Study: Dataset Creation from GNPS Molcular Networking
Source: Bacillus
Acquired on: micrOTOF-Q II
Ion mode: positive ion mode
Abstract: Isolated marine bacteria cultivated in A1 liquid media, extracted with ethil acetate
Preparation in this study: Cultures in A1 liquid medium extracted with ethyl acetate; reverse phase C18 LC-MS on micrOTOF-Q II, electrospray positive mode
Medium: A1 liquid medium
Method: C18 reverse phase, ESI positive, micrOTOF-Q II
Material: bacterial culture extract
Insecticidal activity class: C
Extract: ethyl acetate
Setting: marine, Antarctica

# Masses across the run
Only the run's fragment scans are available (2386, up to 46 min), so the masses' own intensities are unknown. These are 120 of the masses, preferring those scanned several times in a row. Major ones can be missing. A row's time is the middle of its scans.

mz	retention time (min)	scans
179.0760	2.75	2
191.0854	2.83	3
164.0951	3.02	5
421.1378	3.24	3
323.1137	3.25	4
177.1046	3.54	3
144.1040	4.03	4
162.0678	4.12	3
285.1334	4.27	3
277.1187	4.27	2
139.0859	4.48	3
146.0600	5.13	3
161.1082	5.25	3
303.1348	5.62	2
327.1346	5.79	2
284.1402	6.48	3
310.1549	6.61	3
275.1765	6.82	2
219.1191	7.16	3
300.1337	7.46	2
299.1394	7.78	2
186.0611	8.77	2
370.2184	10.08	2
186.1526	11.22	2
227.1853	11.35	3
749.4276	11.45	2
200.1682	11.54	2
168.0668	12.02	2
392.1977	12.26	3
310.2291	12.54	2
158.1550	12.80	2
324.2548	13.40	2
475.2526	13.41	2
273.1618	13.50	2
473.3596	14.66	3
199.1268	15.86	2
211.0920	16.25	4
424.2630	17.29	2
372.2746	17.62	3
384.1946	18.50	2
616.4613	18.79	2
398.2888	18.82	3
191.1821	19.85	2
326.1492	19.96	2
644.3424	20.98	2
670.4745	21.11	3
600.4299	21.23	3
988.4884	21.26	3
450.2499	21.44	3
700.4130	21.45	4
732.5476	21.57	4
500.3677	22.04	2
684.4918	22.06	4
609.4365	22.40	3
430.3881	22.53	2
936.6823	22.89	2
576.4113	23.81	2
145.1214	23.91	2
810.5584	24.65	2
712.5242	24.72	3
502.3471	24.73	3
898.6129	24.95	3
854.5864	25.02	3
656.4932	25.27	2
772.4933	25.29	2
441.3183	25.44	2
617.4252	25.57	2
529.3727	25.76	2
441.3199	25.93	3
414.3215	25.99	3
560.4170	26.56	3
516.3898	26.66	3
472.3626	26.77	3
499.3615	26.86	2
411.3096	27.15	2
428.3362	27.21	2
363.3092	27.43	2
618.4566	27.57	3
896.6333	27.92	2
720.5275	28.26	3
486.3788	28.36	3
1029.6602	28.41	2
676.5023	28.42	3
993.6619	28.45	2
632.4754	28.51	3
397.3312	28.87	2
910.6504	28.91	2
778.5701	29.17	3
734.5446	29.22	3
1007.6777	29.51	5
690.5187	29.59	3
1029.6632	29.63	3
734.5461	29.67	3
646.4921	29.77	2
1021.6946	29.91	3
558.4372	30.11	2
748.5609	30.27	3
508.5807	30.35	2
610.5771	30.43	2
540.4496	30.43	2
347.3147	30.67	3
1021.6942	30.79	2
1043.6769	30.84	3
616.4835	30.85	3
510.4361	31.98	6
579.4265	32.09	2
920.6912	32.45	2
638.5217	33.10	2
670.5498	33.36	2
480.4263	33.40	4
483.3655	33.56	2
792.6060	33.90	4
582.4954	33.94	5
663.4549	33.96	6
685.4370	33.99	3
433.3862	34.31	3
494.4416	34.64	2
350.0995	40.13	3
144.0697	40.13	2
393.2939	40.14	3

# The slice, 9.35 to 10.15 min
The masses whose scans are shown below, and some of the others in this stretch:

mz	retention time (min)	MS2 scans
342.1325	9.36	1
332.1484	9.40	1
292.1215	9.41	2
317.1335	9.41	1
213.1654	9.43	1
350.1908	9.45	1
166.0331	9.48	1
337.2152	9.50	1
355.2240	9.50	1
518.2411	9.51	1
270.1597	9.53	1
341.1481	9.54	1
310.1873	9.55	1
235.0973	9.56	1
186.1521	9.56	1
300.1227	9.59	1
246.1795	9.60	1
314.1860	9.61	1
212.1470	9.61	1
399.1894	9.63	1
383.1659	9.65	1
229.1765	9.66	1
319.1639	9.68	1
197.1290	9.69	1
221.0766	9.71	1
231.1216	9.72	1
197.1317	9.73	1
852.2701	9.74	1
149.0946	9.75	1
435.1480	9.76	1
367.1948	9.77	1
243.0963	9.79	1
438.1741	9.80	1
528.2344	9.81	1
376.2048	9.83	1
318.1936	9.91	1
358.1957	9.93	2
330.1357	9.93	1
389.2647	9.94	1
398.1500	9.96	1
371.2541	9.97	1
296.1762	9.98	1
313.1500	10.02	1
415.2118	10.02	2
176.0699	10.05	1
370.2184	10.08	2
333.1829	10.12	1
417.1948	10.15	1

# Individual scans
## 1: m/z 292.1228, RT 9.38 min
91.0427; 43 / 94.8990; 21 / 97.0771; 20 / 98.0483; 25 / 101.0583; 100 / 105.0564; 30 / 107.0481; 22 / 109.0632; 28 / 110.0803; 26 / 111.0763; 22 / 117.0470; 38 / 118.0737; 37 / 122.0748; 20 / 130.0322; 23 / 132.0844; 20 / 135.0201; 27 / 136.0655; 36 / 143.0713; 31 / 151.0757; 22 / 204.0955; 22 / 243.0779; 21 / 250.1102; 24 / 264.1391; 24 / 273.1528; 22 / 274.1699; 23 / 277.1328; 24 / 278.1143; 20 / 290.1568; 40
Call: Neutral losses: C2H2O to 250.1102. Fragments with one fitting formula: 97.0771 C5H9N2+. No formula scored well. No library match.

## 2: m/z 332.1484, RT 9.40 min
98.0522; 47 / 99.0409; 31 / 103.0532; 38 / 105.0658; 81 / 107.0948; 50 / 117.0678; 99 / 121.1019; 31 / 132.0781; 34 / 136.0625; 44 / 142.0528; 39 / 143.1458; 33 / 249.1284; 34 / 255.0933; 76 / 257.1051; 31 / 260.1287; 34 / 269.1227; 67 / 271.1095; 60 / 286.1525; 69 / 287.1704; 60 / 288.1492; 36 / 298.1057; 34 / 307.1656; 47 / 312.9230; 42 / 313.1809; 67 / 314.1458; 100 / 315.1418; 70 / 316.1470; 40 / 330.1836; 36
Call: Fragments with one fitting formula: 121.1019 C9H13+. No formula scored well. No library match.

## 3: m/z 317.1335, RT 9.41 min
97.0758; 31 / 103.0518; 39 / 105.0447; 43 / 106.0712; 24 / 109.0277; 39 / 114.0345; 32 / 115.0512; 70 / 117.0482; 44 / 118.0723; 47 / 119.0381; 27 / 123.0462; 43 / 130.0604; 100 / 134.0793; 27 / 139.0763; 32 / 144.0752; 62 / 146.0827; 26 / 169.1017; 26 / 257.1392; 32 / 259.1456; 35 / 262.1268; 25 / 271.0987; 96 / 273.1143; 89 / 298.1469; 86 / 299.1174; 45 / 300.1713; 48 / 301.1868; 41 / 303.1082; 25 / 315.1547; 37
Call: Fragments with one fitting formula: 134.0793 C5H12NO3+. No formula scored well. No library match.

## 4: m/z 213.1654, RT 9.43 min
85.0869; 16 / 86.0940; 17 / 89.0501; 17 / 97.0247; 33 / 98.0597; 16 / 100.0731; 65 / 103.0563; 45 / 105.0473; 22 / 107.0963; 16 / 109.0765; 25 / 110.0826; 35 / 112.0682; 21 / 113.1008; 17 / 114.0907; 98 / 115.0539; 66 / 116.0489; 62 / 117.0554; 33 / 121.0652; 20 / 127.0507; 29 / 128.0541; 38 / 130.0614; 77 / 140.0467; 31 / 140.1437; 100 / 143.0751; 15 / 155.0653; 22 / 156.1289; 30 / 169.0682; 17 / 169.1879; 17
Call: No formula scored well. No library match.

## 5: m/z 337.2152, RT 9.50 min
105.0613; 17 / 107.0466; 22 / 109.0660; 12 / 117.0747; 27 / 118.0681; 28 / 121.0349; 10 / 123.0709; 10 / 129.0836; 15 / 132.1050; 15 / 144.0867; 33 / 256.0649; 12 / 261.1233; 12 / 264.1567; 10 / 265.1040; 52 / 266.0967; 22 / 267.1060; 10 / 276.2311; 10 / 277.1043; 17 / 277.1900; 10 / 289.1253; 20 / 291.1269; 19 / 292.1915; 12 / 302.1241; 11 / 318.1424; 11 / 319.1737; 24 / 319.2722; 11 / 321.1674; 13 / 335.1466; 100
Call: Neutral losses: CH3NO to 292.1915, C2H4O2 to 277.1900. Fragments with one fitting formula: 109.0660 C7H9O+. No formula scored well. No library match.

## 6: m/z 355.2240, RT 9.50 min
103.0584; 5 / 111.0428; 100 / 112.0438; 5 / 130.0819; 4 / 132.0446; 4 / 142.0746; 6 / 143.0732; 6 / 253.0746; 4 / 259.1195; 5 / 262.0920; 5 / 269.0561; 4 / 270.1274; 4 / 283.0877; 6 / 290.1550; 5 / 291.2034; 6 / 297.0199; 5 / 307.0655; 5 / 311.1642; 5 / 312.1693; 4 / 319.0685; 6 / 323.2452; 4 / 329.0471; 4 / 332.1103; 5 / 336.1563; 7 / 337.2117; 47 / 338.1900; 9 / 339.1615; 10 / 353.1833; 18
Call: Neutral losses: H2O to 337.2117. Ranked ion formulas (unconfirmed): C18H31N2O5+, score 0.41. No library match.

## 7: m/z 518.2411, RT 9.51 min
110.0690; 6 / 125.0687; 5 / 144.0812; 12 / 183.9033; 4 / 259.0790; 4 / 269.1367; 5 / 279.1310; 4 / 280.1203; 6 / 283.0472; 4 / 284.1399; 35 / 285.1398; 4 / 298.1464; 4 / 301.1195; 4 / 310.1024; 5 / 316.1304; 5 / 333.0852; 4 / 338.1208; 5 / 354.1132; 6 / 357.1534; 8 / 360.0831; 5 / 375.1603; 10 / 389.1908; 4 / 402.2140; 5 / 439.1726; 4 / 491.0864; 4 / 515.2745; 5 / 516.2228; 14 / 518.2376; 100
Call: Ranked ion formulas (unconfirmed): C28H37KN3O4+, score 0.64. The first would be C28H37N3O4 as [M+K]+. Under C28H37KN3O4+: fragment formulas: 439.1726 C26H28KN2O2+, 375.1603 C24H23O4+, 357.1534 C18H26KN2O3+, 333.0852 C19H18KO3+, 310.1024 C18H16NO4+, 285.1398 C20H17N2+, 280.1203 C15H19KN3+, 279.1310 C14H19N2O4+, 144.0812 C10H10N+, 125.0687 C6H9N2O+, 110.0690 C5H8N3+. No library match.

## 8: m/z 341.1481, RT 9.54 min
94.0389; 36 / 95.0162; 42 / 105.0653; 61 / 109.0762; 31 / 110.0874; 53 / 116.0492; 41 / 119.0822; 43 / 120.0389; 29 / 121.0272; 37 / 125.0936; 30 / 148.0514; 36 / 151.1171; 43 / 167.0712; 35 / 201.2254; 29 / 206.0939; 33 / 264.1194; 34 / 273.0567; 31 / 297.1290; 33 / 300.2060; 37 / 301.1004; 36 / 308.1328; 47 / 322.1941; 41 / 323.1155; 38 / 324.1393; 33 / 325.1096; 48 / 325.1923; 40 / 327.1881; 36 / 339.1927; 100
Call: Fragments with one fitting formula: 109.0762 C6H9N2+. No formula scored well. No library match.

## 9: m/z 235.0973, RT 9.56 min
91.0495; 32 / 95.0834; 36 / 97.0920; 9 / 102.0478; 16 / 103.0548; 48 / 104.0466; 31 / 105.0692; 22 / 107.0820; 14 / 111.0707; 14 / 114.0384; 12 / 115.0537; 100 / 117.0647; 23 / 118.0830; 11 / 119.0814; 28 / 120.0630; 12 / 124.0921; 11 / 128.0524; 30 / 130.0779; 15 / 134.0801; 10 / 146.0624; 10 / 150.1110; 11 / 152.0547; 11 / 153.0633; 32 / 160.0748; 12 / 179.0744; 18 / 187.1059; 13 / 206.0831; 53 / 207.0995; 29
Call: Ion formula probably C13H15O4+.

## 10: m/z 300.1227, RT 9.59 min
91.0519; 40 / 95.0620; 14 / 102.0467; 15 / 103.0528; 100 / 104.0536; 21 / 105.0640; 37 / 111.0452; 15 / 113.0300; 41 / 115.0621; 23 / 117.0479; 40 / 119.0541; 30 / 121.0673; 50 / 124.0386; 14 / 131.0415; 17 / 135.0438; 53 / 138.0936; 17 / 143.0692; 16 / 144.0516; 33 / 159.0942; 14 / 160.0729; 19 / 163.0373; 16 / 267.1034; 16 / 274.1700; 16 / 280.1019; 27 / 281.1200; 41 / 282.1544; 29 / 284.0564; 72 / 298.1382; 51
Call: Fragments with one fitting formula: 111.0452 C6H7O2+, 105.0640 C3H9N2O2+. No formula scored well. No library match.

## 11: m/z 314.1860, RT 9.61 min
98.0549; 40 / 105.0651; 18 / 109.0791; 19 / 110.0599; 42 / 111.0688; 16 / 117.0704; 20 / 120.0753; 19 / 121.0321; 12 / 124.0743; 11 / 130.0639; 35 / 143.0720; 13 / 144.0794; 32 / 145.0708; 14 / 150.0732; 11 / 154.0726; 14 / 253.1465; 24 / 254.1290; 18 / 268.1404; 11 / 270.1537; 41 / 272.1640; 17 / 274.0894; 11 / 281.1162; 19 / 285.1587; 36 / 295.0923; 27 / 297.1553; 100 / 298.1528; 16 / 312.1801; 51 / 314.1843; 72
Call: Neutral losses: NH3 to 297.1553, C2H6O to 268.1404. No formula scored well. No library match.

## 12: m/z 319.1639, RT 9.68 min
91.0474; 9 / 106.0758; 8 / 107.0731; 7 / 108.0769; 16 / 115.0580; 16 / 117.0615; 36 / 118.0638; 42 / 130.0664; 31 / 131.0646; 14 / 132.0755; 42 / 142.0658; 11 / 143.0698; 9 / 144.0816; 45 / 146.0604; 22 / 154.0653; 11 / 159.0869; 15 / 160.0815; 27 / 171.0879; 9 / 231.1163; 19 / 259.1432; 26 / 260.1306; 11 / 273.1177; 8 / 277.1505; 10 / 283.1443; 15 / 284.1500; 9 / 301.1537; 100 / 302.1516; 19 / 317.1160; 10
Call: C17H23N2O4+; most likely C17H22N2O4 as [M+H]+. No structure assigned. (p = 0.84).
Peak assignments:
- 301.1537 C17H21N2O3+ (loss of H2O)
- 283.1443 C17H19N2O2+ (loss of 2 H2O)
- 277.1505 C15H21N2O3+ (loss of C2H2O)
- 259.1432 C15H19N2O2+ (loss of C2H4O2)
- 154.0653 C11H8N+
- 146.0604 C9H8NO+
- 144.0816 C10H10N+
- 143.0698 C7H11O3+
- 142.0658 C10H8N+
- 130.0664 C9H8N+
- 118.0638 C8H8N+

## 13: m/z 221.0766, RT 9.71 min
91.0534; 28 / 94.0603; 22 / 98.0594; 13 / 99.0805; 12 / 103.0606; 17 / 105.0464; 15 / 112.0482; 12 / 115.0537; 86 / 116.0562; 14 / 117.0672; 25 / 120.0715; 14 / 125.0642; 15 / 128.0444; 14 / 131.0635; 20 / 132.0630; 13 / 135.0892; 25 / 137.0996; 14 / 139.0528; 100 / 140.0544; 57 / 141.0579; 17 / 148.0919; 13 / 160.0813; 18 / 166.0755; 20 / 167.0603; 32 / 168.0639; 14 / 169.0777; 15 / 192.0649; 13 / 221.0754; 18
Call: Fragments with one fitting formula: 132.0630 C5H10NO3+, 112.0482 C4H6N3O+. No formula scored well. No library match.

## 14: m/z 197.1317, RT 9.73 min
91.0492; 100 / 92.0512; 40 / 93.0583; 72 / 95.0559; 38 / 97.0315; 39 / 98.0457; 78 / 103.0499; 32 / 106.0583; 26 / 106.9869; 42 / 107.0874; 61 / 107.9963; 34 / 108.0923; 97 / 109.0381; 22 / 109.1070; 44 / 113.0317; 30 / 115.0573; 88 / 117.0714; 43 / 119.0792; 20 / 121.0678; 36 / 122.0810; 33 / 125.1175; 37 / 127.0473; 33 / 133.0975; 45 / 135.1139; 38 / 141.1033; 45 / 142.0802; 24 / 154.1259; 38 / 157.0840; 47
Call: Neutral losses: HNCO to 154.1259. Fragments with one fitting formula: 141.1033 C7H13N2O+. No formula scored well. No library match.

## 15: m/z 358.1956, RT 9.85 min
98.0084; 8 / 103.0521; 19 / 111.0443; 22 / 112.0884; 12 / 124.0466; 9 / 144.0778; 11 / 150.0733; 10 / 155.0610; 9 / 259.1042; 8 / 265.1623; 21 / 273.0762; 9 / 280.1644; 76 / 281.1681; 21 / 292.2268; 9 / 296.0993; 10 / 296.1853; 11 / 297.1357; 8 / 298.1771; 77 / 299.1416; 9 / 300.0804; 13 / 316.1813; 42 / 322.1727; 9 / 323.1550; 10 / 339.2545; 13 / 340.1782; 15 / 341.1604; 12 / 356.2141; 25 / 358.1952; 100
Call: Neutral losses: H2O + NH3 to 323.1550, 2 H2O to 322.1727, C2H2O to 316.1813. No formula scored well. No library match.

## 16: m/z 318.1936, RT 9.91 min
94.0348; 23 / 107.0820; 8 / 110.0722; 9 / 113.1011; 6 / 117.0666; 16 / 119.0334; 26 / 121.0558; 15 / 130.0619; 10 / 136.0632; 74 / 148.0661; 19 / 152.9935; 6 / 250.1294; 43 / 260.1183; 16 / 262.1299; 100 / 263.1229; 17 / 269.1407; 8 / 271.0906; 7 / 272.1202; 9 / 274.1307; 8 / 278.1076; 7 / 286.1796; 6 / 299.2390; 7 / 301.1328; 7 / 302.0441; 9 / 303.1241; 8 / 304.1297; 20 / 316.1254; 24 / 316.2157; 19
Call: Neutral losses: C4H8 to 262.1299, C5H8 to 250.1294. No formula scored well. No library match.

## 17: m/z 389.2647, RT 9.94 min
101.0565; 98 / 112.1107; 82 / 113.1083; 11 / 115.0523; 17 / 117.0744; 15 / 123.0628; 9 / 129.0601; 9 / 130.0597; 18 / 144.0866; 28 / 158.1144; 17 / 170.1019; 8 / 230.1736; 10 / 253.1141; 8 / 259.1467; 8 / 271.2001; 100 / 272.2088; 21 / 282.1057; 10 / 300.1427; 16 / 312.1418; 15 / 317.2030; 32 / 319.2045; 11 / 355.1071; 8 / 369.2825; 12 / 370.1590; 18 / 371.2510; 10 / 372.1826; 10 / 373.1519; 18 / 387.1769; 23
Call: Neutral losses: H2O to 371.2510. Fragments with one fitting formula: 113.1083 C6H13N2+, 112.1107 C7H14N+. No formula scored well. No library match.

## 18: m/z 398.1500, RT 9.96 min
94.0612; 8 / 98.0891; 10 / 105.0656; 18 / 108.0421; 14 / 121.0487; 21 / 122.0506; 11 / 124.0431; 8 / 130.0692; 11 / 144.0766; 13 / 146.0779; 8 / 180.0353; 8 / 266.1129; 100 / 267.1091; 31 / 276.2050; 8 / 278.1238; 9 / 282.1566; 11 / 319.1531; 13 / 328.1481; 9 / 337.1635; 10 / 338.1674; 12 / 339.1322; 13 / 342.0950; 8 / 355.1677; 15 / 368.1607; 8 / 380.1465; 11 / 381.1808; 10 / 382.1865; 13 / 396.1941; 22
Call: C16H24N5O5S+; most likely C16H23N5O5S as [M+H]+. No structure assigned. This scan alone may not settle the call. (p = 0.71).
Peak assignments:
- 338.1674 C16H24N3O5+ (loss of N2S)
- 282.1566 C12H20N5O3+
- 144.0766 C5H10N3O2+
- 130.0692 C6H12NS+
- 124.0431 C3H10NO2S+
- 105.0656 C3H9N2O2+
Ranked candidates for C16H23N5O5S [M+H]+:
- 2-Methylthioribosyl-trans-zeatin, CSc1nc(NCC=C(C)CO)c2ncn(C3OC(CO)C(O)C3O)c2n1: 0.09
- CSc1nc(NC(O)C=C(C)C)c2ncn(C3OC(CO)C(O)C3O)c2n1: 0.07
- other: 0.84

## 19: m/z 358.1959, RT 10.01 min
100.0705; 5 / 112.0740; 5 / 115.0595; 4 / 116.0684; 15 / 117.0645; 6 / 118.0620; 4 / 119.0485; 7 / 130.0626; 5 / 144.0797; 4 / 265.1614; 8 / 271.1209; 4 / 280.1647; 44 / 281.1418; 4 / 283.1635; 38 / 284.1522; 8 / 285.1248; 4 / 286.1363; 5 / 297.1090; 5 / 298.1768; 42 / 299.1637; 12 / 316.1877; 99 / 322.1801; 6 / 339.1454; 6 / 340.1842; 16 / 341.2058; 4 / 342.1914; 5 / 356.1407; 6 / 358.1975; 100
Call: Neutral losses: H2O to 340.1842, C2H5NO2 to 283.1635. Fragments with one fitting formula: 116.0684 C5H10NO2+. Ranked ion formulas (unconfirmed): C16H28N3O6+, score 0.19. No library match.

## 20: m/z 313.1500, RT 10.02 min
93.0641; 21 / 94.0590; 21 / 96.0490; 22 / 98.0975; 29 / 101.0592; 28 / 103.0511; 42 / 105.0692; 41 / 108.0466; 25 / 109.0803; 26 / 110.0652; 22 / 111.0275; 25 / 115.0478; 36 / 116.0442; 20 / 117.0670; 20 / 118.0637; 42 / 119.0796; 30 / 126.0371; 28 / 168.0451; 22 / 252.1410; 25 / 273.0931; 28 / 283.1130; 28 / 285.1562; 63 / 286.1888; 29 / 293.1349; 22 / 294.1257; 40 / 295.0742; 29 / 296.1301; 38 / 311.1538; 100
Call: Fragments with one fitting formula: 119.0796 C4H11N2O2+, 115.0478 C4H7N2O2+, 98.0975 C6H12N+. No formula scored well. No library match.

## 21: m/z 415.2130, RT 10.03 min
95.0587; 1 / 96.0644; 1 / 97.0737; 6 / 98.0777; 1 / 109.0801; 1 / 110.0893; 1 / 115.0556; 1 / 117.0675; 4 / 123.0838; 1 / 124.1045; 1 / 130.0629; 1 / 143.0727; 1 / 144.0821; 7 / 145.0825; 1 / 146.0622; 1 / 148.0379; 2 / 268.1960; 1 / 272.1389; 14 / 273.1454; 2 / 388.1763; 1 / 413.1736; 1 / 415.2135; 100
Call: Ion formula probably C25H27N4O2+. (p = 0.61).
Peak assignments:
- 415.2135 C25H27N4O2+ (precursor)
- 148.0379 C8H6NO2+
- 130.0629 C9H8N+
- 117.0675 C9H9+
- 115.0556 C9H7+
- 97.0737 C5H9N2+
- 95.0587 C5H7N2+

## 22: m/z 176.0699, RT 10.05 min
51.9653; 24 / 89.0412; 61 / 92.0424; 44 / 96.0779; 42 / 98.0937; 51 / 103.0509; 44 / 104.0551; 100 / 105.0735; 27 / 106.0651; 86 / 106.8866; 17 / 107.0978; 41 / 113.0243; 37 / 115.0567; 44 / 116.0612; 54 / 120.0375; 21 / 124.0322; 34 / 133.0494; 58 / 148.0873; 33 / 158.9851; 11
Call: Ion formula probably C10H10NO2+. This scan alone may not settle the call. Some main peaks are unassigned, so the spectrum may be mixed.

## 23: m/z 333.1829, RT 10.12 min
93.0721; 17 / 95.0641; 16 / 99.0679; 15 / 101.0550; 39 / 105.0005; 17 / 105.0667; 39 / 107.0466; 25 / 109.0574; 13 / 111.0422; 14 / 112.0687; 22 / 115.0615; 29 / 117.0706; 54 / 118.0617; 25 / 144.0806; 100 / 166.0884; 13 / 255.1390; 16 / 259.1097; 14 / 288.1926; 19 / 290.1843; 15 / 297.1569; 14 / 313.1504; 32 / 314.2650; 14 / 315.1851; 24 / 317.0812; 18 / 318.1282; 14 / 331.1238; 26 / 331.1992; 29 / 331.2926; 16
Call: No formula scored well. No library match.

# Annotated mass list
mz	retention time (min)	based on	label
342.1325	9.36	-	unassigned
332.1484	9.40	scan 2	unassigned
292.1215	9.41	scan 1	unassigned
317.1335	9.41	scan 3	unassigned
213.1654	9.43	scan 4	unassigned
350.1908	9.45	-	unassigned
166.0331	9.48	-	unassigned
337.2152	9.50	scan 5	unassigned
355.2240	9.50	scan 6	unassigned
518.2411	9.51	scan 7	unassigned
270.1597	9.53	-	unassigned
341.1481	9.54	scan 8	unassigned
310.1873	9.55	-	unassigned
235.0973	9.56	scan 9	tentatively C13H15O4+
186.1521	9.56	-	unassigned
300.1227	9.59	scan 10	unassigned
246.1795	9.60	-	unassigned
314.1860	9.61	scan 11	unassigned
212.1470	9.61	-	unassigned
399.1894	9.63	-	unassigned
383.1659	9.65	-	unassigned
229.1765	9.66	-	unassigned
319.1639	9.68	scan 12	probably C17H22N2O4 [M+H]+
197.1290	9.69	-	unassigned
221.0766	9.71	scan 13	unassigned
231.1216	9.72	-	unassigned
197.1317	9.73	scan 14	unassigned
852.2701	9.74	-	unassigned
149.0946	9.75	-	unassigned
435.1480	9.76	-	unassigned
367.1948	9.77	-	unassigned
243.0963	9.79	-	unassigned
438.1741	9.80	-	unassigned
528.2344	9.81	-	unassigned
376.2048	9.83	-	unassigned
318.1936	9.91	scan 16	unassigned
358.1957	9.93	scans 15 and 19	unassigned
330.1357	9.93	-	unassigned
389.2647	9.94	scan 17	unassigned
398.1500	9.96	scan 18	probably C16H23N5O5S [M+H]+
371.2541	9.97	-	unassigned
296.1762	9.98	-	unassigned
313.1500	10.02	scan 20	unassigned
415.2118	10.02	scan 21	tentatively C25H27N4O2+
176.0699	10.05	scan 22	tentatively C10H10NO2+ (the spectrum may be mixed)
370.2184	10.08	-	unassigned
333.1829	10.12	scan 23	unassigned
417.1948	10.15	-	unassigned